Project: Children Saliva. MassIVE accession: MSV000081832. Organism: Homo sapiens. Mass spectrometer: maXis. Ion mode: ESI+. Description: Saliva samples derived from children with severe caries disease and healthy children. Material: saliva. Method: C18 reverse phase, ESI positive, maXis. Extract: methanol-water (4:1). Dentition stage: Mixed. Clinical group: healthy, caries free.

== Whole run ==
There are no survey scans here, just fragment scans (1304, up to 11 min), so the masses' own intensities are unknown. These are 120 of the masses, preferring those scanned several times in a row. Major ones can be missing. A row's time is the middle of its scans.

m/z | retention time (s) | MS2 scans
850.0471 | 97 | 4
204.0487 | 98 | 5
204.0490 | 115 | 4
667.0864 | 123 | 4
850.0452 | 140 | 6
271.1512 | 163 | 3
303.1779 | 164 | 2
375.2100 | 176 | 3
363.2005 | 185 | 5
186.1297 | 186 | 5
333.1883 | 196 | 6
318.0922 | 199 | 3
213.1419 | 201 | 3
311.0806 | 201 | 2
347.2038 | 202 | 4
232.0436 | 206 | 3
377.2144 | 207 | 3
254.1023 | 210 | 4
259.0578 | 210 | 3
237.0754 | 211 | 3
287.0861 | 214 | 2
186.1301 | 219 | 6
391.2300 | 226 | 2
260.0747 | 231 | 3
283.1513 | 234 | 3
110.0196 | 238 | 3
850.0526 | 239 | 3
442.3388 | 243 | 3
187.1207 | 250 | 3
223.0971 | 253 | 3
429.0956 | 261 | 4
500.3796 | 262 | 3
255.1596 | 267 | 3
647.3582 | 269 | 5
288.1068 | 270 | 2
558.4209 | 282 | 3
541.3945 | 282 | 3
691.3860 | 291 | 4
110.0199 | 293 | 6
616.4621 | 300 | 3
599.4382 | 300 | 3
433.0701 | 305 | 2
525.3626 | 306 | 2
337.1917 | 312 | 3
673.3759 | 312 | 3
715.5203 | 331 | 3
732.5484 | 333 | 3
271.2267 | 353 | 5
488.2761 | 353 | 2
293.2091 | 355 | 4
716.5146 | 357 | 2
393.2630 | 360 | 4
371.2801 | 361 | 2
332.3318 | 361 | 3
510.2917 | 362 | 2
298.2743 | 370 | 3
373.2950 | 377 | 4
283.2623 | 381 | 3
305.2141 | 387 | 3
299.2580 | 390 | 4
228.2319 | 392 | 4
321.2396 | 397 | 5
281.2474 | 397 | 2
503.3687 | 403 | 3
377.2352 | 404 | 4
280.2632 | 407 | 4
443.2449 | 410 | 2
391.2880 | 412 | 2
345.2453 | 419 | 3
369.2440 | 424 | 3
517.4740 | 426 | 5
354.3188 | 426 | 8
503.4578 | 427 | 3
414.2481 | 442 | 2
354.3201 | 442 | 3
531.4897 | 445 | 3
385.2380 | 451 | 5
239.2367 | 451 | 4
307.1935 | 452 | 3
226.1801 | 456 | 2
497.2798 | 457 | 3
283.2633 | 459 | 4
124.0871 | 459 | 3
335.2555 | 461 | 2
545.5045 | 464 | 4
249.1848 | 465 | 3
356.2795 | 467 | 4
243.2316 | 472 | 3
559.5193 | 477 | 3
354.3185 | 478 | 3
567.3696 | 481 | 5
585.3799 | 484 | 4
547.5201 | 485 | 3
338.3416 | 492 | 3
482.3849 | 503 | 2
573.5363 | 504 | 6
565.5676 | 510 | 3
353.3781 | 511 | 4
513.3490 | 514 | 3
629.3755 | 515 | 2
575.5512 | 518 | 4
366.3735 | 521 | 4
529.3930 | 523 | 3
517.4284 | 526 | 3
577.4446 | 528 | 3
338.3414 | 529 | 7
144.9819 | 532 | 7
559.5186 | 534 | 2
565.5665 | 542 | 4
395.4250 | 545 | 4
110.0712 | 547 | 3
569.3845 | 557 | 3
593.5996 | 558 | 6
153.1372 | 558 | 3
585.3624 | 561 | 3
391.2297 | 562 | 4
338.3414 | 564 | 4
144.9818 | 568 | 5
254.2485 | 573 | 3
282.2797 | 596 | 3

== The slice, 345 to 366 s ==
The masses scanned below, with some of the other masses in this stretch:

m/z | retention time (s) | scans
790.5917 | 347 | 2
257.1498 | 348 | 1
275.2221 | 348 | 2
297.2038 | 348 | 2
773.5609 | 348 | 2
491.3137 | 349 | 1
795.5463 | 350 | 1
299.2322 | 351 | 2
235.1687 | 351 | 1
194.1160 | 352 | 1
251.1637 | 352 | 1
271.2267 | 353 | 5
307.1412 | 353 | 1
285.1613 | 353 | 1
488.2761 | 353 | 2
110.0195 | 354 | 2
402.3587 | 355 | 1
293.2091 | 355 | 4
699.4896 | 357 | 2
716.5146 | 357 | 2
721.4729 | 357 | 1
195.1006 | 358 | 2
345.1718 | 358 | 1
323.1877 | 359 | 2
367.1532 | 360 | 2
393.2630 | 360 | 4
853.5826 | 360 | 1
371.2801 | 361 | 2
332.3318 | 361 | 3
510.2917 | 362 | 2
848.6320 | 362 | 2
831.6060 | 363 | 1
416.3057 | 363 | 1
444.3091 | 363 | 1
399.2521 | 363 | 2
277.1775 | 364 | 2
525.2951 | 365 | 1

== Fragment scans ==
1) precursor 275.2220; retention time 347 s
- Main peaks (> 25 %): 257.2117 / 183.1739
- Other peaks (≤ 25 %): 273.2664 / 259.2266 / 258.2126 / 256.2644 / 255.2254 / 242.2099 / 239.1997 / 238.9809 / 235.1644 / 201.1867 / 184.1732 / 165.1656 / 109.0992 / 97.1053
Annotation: Probably MG 12:0, C15H30O4, as [M+H]+. A better scan would help confirm this. Estimated probability 0.74.
Peak formulas, by exact mass: 183.1739 C12H23O+ (C3H8O3 lost); 239.1997 C15H27O2+ (2 H2O lost); 257.2117 C15H29O3+ (H2O lost)

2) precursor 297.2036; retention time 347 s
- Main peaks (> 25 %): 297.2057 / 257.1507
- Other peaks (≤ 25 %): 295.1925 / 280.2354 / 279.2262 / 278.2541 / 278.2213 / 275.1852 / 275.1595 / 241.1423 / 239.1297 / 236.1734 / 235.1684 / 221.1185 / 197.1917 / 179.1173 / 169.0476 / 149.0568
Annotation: Appears at about the same time as scan 1, and together they fit one molecule, C15H30O4, as [M+H]+ there and [M+Na]+ here. The ion is then C15H30NaO4+.

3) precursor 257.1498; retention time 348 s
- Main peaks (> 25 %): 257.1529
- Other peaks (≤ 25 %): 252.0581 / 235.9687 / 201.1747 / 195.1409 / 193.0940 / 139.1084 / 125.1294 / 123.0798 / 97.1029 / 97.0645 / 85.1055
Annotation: Best ion formula, uncertain: C15H22NaO2+. This ion alone may not settle the call.

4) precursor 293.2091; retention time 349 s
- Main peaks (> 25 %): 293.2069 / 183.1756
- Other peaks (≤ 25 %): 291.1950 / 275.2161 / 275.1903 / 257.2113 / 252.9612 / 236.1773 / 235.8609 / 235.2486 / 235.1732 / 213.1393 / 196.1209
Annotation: Composition C16H30NaO3+; not identified further. This ion alone may not settle the call.

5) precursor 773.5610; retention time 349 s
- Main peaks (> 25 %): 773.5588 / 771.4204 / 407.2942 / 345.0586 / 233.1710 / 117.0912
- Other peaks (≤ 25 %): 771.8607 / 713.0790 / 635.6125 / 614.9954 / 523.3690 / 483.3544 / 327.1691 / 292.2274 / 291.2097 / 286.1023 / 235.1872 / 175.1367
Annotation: Best ion formula, uncertain: C39H81O14+. A better scan would help confirm this. Some main peaks are unassigned, so the spectrum may be mixed.

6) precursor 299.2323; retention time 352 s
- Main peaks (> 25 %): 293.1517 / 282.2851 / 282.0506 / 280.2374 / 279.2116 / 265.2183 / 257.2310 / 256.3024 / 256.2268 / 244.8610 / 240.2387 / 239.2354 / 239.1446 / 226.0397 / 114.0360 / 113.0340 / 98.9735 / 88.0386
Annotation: Precursor loses HNCO to 256.2268. By mass alone: 113.0340 C4H5N2O2+, 88.0386 C3H6NO2+. No formula scored well. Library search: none.

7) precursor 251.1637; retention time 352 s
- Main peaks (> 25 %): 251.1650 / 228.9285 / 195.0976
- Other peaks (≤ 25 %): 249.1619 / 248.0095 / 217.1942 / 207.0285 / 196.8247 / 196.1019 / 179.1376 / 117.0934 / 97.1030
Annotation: Best ion formula, uncertain: C15H23O3+. A better scan would help confirm this. Some main peaks are unassigned, so the spectrum may be mixed.

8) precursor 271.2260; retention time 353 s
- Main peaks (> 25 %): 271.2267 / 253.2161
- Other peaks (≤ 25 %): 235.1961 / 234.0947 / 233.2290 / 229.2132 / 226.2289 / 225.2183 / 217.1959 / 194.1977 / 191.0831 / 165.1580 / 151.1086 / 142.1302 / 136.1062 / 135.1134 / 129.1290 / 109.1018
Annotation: Best ion formula, uncertain: C16H31O3+.

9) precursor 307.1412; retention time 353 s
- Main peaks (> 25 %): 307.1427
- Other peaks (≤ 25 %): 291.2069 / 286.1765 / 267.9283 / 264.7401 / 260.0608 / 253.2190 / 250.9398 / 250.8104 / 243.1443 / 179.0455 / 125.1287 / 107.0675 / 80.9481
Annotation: Best ion formula, uncertain: C15H25NaO3P+. This ion alone may not settle the call.

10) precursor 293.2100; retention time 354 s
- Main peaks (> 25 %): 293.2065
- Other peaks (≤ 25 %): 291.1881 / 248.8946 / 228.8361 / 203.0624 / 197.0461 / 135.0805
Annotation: Best ion formula, uncertain: C16H30NaO3+. This ion alone may not settle the call.

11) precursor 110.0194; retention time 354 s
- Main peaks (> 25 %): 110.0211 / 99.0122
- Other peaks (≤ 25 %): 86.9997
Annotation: Likely inorganic or metal-containing ion. A better scan would help confirm this. Estimated probability 0.80.

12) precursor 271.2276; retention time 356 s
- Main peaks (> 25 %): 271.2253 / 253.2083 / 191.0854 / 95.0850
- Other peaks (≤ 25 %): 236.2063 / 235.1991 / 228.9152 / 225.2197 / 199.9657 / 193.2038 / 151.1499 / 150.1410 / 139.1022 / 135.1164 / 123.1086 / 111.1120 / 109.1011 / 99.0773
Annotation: Best ion formula, uncertain: C16H31O3+. A better scan would help confirm this.

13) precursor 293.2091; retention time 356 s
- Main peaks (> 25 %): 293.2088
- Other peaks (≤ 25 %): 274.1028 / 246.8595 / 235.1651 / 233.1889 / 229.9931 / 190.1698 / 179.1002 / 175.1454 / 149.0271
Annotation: Composition C16H30NaO3+; not identified further. This ion alone may not settle the call.

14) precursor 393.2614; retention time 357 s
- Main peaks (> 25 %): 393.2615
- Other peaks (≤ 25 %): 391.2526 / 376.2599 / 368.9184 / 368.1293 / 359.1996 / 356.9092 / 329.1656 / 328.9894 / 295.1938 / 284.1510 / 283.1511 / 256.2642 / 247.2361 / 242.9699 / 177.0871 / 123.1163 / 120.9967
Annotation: Best ion formula, uncertain: C21H38NaO5+. This ion alone may not settle the call.

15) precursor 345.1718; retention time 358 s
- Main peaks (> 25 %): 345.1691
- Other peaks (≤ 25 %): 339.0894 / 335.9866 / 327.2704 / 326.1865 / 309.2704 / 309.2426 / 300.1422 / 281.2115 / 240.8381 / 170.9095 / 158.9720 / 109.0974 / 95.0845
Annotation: Best ion formula, uncertain: C15H30NaO5S+.

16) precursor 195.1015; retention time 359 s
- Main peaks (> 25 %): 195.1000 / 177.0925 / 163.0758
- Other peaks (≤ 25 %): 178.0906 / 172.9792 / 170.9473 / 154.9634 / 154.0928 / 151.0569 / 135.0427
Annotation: Composition C11H15O3+; not identified further. A better scan would help confirm this.

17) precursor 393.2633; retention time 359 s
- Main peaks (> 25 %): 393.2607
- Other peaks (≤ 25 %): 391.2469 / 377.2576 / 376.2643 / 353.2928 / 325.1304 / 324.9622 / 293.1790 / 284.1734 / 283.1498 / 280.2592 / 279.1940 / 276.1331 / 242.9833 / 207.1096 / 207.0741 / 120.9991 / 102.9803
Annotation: Best ion formula, uncertain: C21H38NaO5+. This ion alone may not settle the call.

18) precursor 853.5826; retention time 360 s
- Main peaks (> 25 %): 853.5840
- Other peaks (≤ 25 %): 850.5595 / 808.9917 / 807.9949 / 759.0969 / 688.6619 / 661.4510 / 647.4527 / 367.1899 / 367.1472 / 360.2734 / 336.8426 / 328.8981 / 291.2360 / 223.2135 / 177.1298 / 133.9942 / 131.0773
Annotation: Best ion formula, uncertain: C42H86NaO15+. This ion alone may not settle the call.

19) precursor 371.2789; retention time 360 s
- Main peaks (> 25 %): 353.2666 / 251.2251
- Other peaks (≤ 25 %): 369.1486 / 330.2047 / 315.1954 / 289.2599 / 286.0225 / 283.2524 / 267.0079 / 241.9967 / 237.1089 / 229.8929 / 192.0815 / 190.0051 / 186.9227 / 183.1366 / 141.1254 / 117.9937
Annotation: Best ion formula, uncertain: C21H39O5+. Some main peaks are unassigned, so the spectrum may be mixed.

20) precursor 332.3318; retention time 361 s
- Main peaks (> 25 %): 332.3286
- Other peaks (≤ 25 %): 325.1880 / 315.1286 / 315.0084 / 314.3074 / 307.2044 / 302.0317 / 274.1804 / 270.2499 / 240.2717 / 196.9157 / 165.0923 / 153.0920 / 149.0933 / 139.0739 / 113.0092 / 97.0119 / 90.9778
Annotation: Composition C23H42N+; not identified further.

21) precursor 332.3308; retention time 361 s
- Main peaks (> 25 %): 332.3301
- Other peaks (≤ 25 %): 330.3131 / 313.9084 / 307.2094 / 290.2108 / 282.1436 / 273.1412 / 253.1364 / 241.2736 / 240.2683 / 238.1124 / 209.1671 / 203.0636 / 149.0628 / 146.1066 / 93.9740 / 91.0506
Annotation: Tentatively Benzyl-dimethyl-tetradecylammonium, CCCCCCCCCCCCCC[N+](C)(C)Cc1ccccc1 or a related isomer (C23H42N, [M]+).

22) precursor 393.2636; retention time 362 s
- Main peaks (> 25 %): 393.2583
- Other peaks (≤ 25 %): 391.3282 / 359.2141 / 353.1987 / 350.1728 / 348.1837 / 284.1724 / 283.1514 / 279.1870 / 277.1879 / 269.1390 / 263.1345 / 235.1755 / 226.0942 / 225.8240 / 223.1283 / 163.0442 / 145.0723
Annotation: Best ion formula, uncertain: C21H38NaO5+. This ion alone may not settle the call.

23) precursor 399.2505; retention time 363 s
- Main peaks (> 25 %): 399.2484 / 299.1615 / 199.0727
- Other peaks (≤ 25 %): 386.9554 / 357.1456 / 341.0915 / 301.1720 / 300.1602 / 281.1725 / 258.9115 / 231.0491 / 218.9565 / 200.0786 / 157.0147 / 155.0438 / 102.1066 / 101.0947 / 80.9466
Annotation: [M+H]+ of C18H39O7P, probably Tri(butoxyethyl)phosphate, CCCCOCCOP(=O)(OCCOCCCC)OCCOCCCC. A better scan would help confirm this. Estimated probability 0.89.
Peak formulas, by exact mass: 199.0727 C6H16O5P+; 299.1615 C12H28O6P+ (C6H12O lost); 399.2484 precursor
Structure candidates for C18H39O7P [M+H]+, most likely first: Tri(butoxyethyl)phosphate, CCCCOCCOP(=O)(OCCOCCCC)OCCOCCCC 89%; other 11%

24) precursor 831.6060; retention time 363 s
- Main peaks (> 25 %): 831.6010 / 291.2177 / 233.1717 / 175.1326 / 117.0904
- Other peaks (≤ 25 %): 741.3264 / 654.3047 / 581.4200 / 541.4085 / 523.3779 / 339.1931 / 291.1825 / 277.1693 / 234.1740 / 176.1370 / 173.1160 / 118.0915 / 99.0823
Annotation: [M+H]+ of C42H86O15, probably CC(O)COC(C)COC(C)COC(C)COC(C)COC(C)COC(C)COC(C)COC(C)COC(C)COC(C)COC(C)COC(C)COC(C)CO. Estimated probability 0.71.
Peak formulas, by exact mass: 117.0904 C6H13O2+; 173.1160 C9H17O3+; 175.1326 C9H19O3+; 291.2177 C15H31O5+; 339.1931 C22H27O3+; 831.6010 precursor
Structure candidates for C42H86O15 [M+H]+, most likely first: CC(O)COC(C)COC(C)COC(C)COC(C)COC(C)COC(C)COC(C)COC(C)COC(C)COC(C)COC(C)COC(C)COC(C)CO 71%; other 29%

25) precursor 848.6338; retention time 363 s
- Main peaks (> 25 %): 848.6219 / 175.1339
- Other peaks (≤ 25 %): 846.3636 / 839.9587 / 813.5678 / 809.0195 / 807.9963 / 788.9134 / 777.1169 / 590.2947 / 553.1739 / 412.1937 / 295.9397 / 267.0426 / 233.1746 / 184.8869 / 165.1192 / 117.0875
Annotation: Appears at about the same time as scan 24, and the two masses fit one molecule, C42H86O15, as [M+H]+ there and [M+NH4]+ here. So this ion is probably C42H90NO15+.

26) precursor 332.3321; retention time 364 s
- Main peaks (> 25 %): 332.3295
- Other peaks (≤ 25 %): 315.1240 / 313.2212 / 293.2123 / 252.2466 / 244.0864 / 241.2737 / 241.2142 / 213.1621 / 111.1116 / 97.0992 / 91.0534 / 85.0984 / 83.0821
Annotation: Best ion formula, uncertain: C23H42N+.

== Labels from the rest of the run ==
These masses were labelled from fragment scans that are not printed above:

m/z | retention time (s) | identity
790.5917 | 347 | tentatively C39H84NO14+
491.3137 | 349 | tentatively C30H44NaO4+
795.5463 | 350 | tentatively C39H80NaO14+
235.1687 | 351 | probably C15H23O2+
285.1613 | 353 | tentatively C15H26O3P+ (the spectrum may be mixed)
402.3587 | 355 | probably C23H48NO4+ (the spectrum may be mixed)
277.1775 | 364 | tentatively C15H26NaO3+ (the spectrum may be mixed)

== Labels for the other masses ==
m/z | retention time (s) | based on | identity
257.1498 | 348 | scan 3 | tentatively C15H22NaO2+
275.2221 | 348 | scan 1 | likely MG 12:0, C15H30O4 [M+H]+
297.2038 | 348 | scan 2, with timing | probably [M+Na]+ of the molecule that gives 275.2221 (likely MG 12:0)
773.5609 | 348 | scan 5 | tentatively C39H81O14+ (the spectrum may be mixed)
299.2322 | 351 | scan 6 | not assigned
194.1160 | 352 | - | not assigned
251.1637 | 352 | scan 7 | tentatively C15H23O3+ (the spectrum may be mixed)
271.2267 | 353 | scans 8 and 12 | tentatively C16H31O3+
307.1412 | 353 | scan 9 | tentatively C15H25NaO3P+
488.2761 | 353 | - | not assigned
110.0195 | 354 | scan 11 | probably an inorganic or metal-containing ion
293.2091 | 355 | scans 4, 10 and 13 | probably C16H30NaO3+
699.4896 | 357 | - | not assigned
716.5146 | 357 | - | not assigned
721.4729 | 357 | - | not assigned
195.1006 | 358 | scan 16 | probably C11H15O3+
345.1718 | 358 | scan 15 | tentatively C15H30NaO5S+
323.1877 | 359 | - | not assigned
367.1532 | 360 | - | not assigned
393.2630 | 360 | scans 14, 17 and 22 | tentatively C21H38NaO5+
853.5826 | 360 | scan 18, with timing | probably [M+Na]+ of the molecule that gives 831.6060 (C42H86O15), usually a lab contaminant
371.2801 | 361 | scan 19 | tentatively C21H39O5+ (the spectrum may be mixed)
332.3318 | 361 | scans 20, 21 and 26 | tentatively Benzyl-dimethyl-tetradecylammonium or an isomer, C23H42N [M]+, usually a lab contaminant
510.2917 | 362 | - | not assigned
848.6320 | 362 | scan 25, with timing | probably [M+NH4]+ of the molecule that gives 831.6060 (C42H86O15), usually a lab contaminant
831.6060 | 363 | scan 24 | likely CC(O)COC(C)COC(C)COC(C)COC(C)COC(C)COC(C)COC(C)COC(C)COC(C)COC(C)COC(C)COC(C)COC(C)CO, C42H86O15 [M+H]+, usually a lab contaminant
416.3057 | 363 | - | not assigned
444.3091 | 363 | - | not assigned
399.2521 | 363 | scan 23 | likely Tri(butoxyethyl)phosphate, C18H39O7P [M+H]+, usually a lab contaminant
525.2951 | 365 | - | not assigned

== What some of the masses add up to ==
- At 348 s, 2 masses probably come from one molecule, likely MG 12:0 (C15H30O4): 275.2221 [M+H]+ and 297.2038 [M+Na]+.
- At 363 s, 3 masses probably come from one molecule, likely CC(O)COC(C)COC(C)COC(C)COC(C)COC(C)COC(C)COC(C)COC(C)COC(C)COC(C)COC(C)COC(C)COC(C)CO (C42H86O15), usually a lab contaminant: 831.6060 [M+H]+, 853.5826 [M+Na]+ and 848.6320 [M+NH4]+.